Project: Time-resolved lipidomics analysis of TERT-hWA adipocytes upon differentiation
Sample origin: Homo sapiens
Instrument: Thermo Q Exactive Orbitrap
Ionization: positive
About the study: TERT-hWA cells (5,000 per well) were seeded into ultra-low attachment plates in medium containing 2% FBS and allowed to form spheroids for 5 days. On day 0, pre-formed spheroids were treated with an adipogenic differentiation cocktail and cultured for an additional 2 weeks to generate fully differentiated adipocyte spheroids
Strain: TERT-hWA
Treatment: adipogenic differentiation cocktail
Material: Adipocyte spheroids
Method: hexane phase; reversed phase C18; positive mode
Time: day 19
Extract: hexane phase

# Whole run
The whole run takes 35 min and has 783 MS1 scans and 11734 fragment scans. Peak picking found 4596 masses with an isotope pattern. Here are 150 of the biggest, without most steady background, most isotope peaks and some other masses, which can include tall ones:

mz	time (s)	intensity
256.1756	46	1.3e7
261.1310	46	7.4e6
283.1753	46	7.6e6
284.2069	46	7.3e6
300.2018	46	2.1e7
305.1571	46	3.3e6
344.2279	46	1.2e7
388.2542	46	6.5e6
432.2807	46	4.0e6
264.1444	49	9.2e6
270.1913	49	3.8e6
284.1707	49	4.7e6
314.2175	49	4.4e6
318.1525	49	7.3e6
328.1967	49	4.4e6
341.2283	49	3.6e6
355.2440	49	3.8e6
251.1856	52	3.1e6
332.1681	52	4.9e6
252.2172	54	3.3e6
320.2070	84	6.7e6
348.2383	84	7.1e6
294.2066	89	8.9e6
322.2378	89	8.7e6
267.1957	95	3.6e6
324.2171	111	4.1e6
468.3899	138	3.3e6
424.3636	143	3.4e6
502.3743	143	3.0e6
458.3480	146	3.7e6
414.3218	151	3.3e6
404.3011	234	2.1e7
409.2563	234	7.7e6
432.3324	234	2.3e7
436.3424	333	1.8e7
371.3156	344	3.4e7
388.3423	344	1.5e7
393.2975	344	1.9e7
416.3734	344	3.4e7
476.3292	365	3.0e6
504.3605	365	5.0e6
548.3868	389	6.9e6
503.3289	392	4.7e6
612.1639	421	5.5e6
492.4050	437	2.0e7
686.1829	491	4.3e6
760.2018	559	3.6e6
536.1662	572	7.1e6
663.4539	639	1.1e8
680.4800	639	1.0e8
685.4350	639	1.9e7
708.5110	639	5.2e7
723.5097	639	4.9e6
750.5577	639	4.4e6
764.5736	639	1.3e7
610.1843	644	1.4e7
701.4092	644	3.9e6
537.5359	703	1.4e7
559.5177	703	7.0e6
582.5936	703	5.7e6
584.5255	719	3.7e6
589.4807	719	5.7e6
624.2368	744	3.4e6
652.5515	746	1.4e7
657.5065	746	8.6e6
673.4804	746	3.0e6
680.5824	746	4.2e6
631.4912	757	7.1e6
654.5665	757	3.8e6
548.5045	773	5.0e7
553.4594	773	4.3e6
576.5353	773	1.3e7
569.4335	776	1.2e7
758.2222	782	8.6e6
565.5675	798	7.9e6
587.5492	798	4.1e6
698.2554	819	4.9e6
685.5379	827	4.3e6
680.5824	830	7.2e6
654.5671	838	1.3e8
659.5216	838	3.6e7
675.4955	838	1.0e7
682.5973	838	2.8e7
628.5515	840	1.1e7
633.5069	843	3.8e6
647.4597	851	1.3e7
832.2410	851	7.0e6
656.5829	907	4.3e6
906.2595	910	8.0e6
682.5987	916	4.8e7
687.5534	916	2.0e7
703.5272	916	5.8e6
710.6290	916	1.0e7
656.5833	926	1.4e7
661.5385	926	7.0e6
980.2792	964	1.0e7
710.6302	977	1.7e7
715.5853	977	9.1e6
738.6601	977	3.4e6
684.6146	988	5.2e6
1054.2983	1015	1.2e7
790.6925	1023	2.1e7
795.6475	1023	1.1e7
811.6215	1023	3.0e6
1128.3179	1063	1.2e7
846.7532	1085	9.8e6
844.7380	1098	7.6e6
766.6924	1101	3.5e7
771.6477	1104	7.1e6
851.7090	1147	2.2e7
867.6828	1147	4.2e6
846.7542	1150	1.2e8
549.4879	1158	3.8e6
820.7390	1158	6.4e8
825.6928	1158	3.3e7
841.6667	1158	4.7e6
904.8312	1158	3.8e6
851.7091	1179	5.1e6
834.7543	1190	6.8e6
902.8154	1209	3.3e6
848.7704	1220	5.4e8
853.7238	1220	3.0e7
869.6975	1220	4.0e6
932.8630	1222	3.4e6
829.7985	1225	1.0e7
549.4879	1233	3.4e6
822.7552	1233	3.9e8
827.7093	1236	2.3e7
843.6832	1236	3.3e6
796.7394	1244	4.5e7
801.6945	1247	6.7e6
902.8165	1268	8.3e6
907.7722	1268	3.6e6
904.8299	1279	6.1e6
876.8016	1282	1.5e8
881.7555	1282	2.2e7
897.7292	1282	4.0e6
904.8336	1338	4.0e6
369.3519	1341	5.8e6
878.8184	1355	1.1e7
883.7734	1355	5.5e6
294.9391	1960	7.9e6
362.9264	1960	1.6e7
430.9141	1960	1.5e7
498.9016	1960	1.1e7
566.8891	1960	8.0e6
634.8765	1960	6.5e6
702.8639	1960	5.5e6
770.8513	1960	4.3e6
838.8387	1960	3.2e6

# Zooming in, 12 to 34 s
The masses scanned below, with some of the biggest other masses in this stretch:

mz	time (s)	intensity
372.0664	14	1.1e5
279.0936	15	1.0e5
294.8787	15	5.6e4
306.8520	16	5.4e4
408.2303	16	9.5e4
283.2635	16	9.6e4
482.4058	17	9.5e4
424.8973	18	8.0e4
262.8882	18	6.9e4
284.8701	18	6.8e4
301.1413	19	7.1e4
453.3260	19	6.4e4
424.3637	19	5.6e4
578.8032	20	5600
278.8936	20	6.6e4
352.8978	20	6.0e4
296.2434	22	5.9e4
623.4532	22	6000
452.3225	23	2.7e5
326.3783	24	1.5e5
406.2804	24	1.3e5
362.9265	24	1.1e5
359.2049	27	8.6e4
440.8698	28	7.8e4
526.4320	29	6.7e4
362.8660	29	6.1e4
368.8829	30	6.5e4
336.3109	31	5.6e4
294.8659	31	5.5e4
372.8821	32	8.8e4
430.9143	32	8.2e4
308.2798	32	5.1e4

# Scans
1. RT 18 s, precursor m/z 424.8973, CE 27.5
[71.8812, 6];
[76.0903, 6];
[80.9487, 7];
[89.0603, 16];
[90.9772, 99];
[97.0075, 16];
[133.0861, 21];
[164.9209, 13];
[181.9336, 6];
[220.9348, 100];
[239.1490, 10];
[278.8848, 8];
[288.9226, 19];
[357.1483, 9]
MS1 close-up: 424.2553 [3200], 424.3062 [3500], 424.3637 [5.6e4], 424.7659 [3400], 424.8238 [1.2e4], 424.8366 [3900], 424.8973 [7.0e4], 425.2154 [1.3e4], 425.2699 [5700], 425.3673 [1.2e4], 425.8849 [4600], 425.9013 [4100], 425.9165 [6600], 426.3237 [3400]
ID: Likely inorganic or metal-containing ion. This scan alone may not settle the call.

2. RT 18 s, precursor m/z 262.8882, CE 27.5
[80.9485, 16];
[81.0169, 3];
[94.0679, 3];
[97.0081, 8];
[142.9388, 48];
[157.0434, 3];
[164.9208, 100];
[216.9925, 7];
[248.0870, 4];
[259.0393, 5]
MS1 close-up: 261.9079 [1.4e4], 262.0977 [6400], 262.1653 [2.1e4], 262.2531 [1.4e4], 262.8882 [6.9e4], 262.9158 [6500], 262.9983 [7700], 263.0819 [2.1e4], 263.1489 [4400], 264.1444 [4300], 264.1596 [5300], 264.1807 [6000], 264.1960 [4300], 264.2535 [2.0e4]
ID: Likely inorganic or metal-containing ion.

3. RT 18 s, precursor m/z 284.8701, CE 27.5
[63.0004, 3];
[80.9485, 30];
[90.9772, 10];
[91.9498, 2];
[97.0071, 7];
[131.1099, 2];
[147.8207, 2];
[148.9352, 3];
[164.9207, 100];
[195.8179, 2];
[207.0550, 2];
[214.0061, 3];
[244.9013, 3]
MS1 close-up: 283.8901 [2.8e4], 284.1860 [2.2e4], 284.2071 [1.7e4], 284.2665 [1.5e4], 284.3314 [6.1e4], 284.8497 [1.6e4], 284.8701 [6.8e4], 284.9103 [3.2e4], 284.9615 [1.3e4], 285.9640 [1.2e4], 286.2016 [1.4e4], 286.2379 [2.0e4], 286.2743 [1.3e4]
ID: Likely inorganic or metal-containing ion. The spectrum may be mixed.

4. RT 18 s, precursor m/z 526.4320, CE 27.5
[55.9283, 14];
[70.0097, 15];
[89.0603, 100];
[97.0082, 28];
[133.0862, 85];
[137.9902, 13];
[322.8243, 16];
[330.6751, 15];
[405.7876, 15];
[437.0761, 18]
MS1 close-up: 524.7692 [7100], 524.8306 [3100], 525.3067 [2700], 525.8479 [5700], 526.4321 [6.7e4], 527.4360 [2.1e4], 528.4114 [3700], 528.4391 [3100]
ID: Tentative composition C27H60NO8+.
Possible structures for C27H56O8 [M+NH4]+ (probability): CCCCCCCCCCCCCOCCOCCOCCOCCOCCOCCOCCO (0.11) | CCCCCCCOCCOCCOCCOCCOCCOCCOCCOCCCCCC (0.03) | CCCCCCCCCCCCC(COCCOCCOCCOCCOCCOCCO)OC (0.03) | other (0.83)

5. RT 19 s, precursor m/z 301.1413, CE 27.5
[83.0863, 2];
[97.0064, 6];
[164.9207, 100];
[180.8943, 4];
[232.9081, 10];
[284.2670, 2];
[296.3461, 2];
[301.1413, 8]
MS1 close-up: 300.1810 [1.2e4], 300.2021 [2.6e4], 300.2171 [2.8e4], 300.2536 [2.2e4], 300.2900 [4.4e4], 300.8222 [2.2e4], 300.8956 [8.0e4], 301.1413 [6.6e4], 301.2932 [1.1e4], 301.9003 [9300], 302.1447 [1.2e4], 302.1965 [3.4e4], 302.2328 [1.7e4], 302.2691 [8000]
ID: Composition C16H22NaO4+; not identified further. Another ion of the same compound would help confirm this. Much of the strong signal is not assigned to this ion. The spectrum may be mixed.

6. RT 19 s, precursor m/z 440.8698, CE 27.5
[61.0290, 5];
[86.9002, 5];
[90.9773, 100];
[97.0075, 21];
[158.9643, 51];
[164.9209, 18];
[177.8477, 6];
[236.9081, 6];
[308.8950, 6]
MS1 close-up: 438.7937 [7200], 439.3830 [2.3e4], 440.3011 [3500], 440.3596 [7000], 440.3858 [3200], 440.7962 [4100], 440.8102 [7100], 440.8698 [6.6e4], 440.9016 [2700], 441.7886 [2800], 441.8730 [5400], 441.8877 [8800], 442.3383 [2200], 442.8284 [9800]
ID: Likely inorganic or metal-containing ion.

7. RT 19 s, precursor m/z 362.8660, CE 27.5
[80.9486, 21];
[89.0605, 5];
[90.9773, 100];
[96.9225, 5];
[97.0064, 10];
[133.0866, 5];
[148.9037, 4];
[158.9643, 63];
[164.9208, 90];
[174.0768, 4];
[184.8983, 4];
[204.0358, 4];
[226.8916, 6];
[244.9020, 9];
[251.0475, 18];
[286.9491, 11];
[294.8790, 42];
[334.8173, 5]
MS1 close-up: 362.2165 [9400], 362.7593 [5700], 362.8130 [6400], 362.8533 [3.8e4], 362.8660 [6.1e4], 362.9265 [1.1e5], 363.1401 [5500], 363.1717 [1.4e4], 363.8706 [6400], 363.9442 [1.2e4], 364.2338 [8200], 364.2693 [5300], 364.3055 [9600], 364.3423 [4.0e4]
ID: Likely inorganic or metal-containing ion. The spectrum may be mixed.

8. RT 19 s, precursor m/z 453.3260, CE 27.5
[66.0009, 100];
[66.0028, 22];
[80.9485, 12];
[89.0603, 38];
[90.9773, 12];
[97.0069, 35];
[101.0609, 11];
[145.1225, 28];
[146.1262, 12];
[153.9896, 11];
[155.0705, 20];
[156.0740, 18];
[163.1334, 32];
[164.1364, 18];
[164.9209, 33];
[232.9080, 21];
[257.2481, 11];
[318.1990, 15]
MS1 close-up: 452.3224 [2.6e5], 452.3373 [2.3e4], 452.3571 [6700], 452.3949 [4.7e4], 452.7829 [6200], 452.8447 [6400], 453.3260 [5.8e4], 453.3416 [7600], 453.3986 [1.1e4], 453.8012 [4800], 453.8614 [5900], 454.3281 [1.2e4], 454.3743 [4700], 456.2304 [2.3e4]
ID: Composition C22H46NO8+; not identified further. The selected precursor is its M+1 isotope peak.

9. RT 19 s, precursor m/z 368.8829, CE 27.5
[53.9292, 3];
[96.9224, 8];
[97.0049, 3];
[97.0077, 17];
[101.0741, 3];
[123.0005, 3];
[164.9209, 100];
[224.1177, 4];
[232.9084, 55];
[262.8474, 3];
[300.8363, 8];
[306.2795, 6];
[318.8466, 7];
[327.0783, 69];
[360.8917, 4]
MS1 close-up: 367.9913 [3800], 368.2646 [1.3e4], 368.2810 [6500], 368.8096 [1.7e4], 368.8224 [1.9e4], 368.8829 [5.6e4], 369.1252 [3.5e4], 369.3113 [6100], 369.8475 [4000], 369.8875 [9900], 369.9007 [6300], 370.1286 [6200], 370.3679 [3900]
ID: Likely inorganic or metal-containing ion. The spectrum may be mixed.

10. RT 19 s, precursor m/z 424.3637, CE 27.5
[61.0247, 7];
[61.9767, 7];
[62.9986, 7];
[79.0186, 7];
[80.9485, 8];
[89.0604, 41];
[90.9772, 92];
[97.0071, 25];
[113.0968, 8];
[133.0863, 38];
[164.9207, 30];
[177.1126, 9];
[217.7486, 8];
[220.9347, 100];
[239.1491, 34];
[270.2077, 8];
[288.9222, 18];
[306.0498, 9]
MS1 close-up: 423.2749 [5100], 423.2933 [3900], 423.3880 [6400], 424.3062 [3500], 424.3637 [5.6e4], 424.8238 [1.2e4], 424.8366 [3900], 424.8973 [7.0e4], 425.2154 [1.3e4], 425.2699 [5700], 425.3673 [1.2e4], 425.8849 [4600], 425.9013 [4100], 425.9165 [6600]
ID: Tentative composition C22H50NO6+. Much of the strong signal is not assigned to this ion.

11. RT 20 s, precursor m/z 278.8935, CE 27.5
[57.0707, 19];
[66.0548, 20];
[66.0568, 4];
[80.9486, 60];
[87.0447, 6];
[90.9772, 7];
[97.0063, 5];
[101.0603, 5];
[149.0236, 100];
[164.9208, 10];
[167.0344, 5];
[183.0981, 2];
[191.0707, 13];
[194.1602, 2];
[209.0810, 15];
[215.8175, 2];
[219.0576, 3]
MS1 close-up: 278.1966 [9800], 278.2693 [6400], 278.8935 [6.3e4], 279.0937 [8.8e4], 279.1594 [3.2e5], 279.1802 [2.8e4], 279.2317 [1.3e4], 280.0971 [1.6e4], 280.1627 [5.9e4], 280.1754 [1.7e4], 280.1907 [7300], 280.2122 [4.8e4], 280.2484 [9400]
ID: Small ions: 57.0707 C4H9+. Formula: undetermined. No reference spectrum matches. The spectrum may be mixed.

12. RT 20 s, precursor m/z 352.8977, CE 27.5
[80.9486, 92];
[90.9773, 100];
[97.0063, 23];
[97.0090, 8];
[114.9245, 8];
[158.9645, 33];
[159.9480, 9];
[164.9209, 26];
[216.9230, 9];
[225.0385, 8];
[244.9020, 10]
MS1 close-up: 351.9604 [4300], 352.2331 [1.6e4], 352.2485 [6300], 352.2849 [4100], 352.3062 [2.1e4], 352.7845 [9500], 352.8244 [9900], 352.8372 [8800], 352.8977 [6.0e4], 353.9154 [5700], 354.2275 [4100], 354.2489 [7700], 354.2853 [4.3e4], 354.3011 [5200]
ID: Likely inorganic or metal-containing ion.

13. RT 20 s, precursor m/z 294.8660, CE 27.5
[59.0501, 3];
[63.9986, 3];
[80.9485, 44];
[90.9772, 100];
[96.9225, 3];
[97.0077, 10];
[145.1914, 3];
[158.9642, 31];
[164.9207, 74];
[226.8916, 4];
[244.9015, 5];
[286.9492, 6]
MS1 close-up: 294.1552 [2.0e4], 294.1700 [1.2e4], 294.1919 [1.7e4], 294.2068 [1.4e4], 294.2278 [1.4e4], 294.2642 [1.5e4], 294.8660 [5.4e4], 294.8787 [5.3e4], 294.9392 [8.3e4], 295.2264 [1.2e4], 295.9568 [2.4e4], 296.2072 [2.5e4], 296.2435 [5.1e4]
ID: Likely inorganic or metal-containing ion. The spectrum may be mixed.

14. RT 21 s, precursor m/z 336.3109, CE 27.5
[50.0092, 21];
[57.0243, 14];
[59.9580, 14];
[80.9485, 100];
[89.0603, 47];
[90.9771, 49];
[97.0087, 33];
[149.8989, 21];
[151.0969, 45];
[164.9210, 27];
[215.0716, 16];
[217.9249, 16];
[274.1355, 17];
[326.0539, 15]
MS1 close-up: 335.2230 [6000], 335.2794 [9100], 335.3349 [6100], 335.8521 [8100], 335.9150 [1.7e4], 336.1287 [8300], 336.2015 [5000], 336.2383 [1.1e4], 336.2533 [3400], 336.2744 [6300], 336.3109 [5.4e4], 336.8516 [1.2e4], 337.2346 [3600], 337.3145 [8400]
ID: Composition C18H42NO4+; not identified further. This scan alone may not settle the call. Much of the strong signal is not assigned to this ion. The spectrum may be mixed.

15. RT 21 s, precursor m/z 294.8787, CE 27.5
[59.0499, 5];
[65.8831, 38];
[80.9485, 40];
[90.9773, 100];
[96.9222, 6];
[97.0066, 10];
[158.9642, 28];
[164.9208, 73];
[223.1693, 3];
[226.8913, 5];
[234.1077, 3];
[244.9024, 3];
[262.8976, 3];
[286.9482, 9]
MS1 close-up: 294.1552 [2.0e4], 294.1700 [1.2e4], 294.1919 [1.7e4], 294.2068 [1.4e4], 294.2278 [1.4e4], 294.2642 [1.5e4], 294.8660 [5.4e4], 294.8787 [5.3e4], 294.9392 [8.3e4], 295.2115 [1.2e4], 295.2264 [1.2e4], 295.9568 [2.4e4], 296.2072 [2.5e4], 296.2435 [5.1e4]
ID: Likely inorganic or metal-containing ion. The spectrum may be mixed.

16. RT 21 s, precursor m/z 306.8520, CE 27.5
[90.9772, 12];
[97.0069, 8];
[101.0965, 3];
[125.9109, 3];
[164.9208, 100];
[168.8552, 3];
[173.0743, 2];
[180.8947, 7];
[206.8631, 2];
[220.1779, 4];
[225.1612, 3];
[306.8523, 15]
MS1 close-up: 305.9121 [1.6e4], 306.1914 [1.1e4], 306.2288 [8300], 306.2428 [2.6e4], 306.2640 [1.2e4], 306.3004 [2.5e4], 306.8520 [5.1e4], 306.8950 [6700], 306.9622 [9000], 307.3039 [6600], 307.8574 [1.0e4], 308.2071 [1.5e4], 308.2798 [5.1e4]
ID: Likely inorganic or metal-containing ion. The spectrum may be mixed.

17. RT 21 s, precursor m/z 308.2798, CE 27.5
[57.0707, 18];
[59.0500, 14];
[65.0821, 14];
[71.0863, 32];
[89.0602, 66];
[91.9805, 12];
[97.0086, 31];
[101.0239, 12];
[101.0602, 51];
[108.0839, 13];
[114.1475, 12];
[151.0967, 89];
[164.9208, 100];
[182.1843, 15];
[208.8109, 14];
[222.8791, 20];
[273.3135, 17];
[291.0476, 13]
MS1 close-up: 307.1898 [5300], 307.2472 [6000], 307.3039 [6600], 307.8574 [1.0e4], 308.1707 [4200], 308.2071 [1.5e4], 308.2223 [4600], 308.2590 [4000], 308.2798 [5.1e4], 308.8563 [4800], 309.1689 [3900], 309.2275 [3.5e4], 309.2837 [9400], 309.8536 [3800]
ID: Likely formula C16H34O4 ([M+NH4]+, ion C16H38NO4+).

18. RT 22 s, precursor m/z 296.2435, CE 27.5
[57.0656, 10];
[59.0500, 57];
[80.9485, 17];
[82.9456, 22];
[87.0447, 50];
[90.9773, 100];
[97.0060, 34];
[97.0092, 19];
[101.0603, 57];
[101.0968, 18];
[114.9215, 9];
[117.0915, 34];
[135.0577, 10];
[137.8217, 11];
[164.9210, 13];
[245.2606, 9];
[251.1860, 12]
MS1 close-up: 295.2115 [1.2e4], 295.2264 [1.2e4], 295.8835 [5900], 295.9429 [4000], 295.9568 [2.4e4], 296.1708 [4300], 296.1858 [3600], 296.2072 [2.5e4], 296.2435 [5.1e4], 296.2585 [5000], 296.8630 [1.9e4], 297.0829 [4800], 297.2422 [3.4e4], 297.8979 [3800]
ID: Tentative composition C14H34NO5+. The call may need more than this one scan. The spectrum may be mixed.
Annotated peaks: 59.0500 = C3H7O+ | 87.0447 = C4H7O2+ | 101.0603 = C5H9O2+ | 101.0968 = C6H13O+ | 117.0915 = C6H13O2+ | 251.1860 = C12H27O5+
Possible structures for C14H30O5 [M+NH4]+ (probability): 1-[2-[2-[2-(2-ethoxyethoxy)ethoxy]ethoxy]ethoxy]butane, CCCCOCCOCCOCCOCCOCC (0.31) | other (0.69)

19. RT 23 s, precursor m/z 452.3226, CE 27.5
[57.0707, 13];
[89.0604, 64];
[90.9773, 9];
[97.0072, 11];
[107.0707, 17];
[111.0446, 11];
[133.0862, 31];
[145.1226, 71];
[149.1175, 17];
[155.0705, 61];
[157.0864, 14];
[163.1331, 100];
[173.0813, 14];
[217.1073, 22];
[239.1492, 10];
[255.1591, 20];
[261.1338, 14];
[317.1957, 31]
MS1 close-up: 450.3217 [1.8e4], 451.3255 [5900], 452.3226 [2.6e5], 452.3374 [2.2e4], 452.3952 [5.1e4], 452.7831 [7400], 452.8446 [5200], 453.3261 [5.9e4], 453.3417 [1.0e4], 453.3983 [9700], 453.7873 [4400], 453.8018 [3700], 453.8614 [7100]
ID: Likely Bis[2-(2-butoxyethoxy)ethyl] hexandioate, CCCCOCCOCCOC(=O)CCCCC(=O)OCCOCCOCCCC (C22H42O8, [M+NH4]+).
Annotated peaks: 57.0707 = C4H9+ (*CCCC) | 89.0604 = C4H9O2+ | 107.0707 = C4H11O3+ | 111.0446 = C6H7O2+ | 133.0862 = C6H13O3+ | 145.1226 = C8H17O2+ (*CCOCCOCCCC) | 149.1175 = C7H17O3+ | 155.0705 = C8H11O3+ | 157.0864 = C8H13O3+ | 163.1331 = C8H19O3+ (*OCCOCCOCCCC) | 173.0813 = C8H13O4+ | 217.1073 = C10H17O5+ | 239.1492 = C10H23O6+
Possible structures for C22H42O8 [M+NH4]+ (probability): Bis[2-(2-butoxyethoxy)ethyl] hexandioate, CCCCOCCOCCOC(=O)CCCCC(=O)OCCOCCOCCCC (0.71) | other (0.29)

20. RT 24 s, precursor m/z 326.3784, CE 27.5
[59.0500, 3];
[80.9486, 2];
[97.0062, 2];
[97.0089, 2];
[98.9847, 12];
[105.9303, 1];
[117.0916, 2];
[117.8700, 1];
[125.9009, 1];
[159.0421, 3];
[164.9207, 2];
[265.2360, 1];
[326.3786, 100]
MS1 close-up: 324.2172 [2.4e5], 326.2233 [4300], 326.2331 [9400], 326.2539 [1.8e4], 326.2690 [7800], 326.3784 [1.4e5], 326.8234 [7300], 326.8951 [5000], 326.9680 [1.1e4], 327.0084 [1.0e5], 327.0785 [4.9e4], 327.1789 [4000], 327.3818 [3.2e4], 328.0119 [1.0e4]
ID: Small ions: 117.0916 C6H13O2+, 59.0500 C3H7O+. Formula: undetermined. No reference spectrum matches.

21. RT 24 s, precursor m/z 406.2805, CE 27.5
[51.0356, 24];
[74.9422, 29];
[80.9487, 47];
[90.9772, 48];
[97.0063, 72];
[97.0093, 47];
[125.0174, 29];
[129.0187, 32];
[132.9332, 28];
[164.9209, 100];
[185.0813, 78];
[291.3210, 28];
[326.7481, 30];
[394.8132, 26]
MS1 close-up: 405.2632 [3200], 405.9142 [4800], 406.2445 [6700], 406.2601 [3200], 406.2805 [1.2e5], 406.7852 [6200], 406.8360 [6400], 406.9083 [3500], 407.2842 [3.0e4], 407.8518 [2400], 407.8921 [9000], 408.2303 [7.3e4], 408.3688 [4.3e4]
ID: Tentative composition C20H40NO7+. The call may need more than this one scan. Much of the strong signal is not assigned to this ion.

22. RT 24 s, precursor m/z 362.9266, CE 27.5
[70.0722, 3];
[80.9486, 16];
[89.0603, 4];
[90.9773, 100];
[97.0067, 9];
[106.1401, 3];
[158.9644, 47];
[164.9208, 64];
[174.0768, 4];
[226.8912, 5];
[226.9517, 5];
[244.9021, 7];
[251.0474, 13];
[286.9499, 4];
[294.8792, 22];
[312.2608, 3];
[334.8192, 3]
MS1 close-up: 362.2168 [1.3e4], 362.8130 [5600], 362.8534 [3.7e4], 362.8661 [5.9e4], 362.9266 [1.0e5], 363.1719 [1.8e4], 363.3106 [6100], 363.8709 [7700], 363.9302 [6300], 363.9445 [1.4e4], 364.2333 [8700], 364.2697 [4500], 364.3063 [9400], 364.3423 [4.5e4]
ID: Likely salt cluster ion. The spectrum may be mixed.

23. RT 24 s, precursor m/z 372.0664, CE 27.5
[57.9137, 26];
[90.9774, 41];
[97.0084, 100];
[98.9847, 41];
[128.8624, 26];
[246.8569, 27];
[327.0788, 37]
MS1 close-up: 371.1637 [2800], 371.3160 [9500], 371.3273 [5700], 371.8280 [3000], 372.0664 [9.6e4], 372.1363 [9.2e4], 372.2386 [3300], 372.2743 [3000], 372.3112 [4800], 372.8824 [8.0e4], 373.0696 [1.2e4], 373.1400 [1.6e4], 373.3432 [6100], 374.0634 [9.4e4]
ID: Likely inorganic or metal-containing ion. The spectrum may be mixed.

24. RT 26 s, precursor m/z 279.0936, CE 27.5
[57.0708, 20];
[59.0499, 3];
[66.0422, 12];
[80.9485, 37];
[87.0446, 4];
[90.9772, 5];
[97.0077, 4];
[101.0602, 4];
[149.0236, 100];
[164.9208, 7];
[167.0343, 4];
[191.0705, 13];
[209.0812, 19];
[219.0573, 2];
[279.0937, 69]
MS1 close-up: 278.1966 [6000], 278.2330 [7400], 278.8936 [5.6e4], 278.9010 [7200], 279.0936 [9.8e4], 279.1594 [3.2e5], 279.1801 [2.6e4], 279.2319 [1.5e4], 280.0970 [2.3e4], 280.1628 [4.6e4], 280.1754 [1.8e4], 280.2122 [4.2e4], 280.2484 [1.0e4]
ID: Tentative composition C18H16OP+. Much of the strong signal is not assigned to this ion. The spectrum may be mixed.

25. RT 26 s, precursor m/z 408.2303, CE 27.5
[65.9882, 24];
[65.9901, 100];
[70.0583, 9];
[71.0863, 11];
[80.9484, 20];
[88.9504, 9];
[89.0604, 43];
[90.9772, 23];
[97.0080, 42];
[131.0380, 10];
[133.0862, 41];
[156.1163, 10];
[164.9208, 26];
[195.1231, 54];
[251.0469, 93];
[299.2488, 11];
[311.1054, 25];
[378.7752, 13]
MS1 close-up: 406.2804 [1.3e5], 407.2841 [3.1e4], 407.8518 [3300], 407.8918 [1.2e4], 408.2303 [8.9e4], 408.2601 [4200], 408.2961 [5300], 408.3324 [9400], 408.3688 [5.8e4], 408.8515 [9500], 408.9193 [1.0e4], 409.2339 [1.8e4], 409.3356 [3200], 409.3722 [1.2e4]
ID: Small ions: 133.0862 C6H13O3+, 89.0604 C4H9O2+, 71.0863 C5H11+. Often a marker: 133.0862 (polyethylene glycol unit), 89.0604 (polyethylene glycol unit); isomers are possible. Formula: undetermined. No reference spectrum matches. The spectrum may be mixed.

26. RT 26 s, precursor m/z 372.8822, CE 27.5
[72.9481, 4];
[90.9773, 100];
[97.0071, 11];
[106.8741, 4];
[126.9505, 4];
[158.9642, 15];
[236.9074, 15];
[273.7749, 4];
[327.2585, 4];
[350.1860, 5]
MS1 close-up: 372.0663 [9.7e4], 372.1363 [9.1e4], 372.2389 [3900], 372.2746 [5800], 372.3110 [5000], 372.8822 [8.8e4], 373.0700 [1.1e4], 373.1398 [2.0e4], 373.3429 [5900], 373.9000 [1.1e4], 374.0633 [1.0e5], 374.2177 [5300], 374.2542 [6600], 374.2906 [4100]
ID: Likely inorganic or metal-containing ion.

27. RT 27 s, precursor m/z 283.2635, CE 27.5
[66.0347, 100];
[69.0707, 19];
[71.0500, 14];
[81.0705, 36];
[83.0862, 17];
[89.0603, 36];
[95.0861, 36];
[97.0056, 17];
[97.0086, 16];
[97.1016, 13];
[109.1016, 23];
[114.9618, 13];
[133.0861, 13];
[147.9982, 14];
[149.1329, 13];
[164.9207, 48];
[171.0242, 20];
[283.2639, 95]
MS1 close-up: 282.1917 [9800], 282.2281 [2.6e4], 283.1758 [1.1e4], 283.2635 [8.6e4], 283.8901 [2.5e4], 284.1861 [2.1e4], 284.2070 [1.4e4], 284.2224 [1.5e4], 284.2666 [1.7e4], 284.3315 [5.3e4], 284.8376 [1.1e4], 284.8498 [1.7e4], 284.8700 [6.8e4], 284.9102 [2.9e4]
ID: Likely formula C18H34O2 ([M+H]+, ion C18H35O2+).

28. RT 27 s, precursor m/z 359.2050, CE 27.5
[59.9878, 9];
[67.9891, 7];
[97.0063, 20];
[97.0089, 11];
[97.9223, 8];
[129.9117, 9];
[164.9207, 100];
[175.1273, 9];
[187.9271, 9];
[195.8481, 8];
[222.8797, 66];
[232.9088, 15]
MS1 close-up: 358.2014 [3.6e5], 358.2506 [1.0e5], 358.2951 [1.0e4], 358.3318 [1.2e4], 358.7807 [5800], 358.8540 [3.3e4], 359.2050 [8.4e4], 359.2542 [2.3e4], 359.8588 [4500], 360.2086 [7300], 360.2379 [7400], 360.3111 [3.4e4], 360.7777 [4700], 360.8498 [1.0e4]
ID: Tentative composition C21H28NO4+. The selected precursor is its M+1 isotope peak.

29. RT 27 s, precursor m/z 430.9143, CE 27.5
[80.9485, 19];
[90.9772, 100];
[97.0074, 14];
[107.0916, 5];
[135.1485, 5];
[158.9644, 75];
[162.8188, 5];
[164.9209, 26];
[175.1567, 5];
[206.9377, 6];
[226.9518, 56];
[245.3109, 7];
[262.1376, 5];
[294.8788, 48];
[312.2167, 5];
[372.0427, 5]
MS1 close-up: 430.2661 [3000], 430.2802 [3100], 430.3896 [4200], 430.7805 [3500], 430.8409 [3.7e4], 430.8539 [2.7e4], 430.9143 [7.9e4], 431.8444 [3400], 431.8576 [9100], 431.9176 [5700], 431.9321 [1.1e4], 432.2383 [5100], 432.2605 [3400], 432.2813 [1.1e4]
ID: Likely salt cluster ion.

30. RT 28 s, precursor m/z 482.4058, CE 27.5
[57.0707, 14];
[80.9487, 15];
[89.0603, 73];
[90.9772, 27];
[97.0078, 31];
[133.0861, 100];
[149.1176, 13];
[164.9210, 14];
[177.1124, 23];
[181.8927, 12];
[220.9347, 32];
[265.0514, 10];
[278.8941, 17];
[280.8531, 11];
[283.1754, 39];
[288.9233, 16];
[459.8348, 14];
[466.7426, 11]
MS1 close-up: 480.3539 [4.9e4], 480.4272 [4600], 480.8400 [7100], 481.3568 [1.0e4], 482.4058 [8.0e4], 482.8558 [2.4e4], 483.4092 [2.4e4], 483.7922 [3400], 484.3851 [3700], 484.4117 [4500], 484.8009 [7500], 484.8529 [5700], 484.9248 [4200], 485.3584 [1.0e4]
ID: Likely formula C25H52O7 ([M+NH4]+, ion C25H56NO7+). Class: Organooxygen compounds.
Annotated peaks: 57.0707 = C4H9+ | 149.1176 = C7H17O3+ | 283.1754 = C12H27O7+
Possible structures for C25H52O7 [M+NH4]+ (probability): CCCCCCCCCCCCCOCCOCCOCCOCCOCCOCCO (0.33) | CCCCCCCCCCCC(C)OCCOCCOCCOCCOCCOCCO (in silico) (0.04) | other (0.63)

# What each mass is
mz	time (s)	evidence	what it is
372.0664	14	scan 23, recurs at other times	probably an inorganic or metal-containing ion (perhaps background, or a peak's tail)
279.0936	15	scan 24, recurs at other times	tentatively C18H16OP+ (the spectrum may be mixed) (perhaps background, or a peak's tail)
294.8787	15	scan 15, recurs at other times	probably an inorganic or metal-containing ion (perhaps background, or a peak's tail)
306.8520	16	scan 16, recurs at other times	probably an inorganic or metal-containing ion (perhaps background, or a peak's tail)
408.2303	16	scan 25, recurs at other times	unlabelled (perhaps background, or a peak's tail)
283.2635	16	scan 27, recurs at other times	probably C18H34O2 [M+H]+ (perhaps background, or a peak's tail)
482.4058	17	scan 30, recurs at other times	probably C25H52O7 [M+NH4]+ (perhaps background, or a peak's tail)
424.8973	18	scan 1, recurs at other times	probably an inorganic or metal-containing ion (perhaps background, or a peak's tail)
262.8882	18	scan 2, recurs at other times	probably an inorganic or metal-containing ion (perhaps background, or a peak's tail)
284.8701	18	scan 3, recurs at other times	probably an inorganic or metal-containing ion (perhaps background, or a peak's tail)
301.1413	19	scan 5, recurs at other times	probably C16H22NaO4+ (the spectrum may be mixed) (perhaps background, or a peak's tail)
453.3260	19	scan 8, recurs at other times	perhaps an isotope peak of C22H46NO8+ (perhaps background, or a peak's tail)
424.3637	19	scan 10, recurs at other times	tentatively C22H50NO6+ (the spectrum may be mixed) (perhaps background, or a peak's tail)
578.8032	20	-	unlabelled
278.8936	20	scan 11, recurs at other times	unlabelled (perhaps background, or a peak's tail)
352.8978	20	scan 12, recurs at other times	probably an inorganic or metal-containing ion (perhaps background, or a peak's tail)
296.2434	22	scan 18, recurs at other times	tentatively C14H34NO5+ (the spectrum may be mixed) (perhaps background, or a peak's tail)
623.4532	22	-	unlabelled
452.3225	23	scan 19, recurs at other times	likely Bis[2-(2-butoxyethoxy)ethyl] hexandioate, C22H42O8 [M+NH4]+, usually a lab contaminant (perhaps background, or a peak's tail)
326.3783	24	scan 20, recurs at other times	unlabelled (perhaps background, or a peak's tail)
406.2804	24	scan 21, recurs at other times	tentatively C20H40NO7+ (the spectrum may be mixed) (perhaps background, or a peak's tail)
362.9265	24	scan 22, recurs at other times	probably a salt cluster ion (perhaps background, or a peak's tail)
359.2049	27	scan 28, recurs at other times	perhaps an isotope peak of C21H28NO4+ (perhaps background, or a peak's tail)
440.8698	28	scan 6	probably an inorganic or metal-containing ion
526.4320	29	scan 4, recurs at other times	tentatively C27H60NO8+ (perhaps background, or a peak's tail)
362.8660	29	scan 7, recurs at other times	probably an inorganic or metal-containing ion (perhaps background, or a peak's tail)
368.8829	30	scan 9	probably an inorganic or metal-containing ion
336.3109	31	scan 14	probably C18H42NO4+ (the spectrum may be mixed)
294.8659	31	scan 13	probably an inorganic or metal-containing ion
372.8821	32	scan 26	probably an inorganic or metal-containing ion
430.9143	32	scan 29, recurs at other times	probably a salt cluster ion (perhaps background, or a peak's tail)
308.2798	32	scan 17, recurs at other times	probably C16H34O4 [M+NH4]+ (perhaps background, or a peak's tail)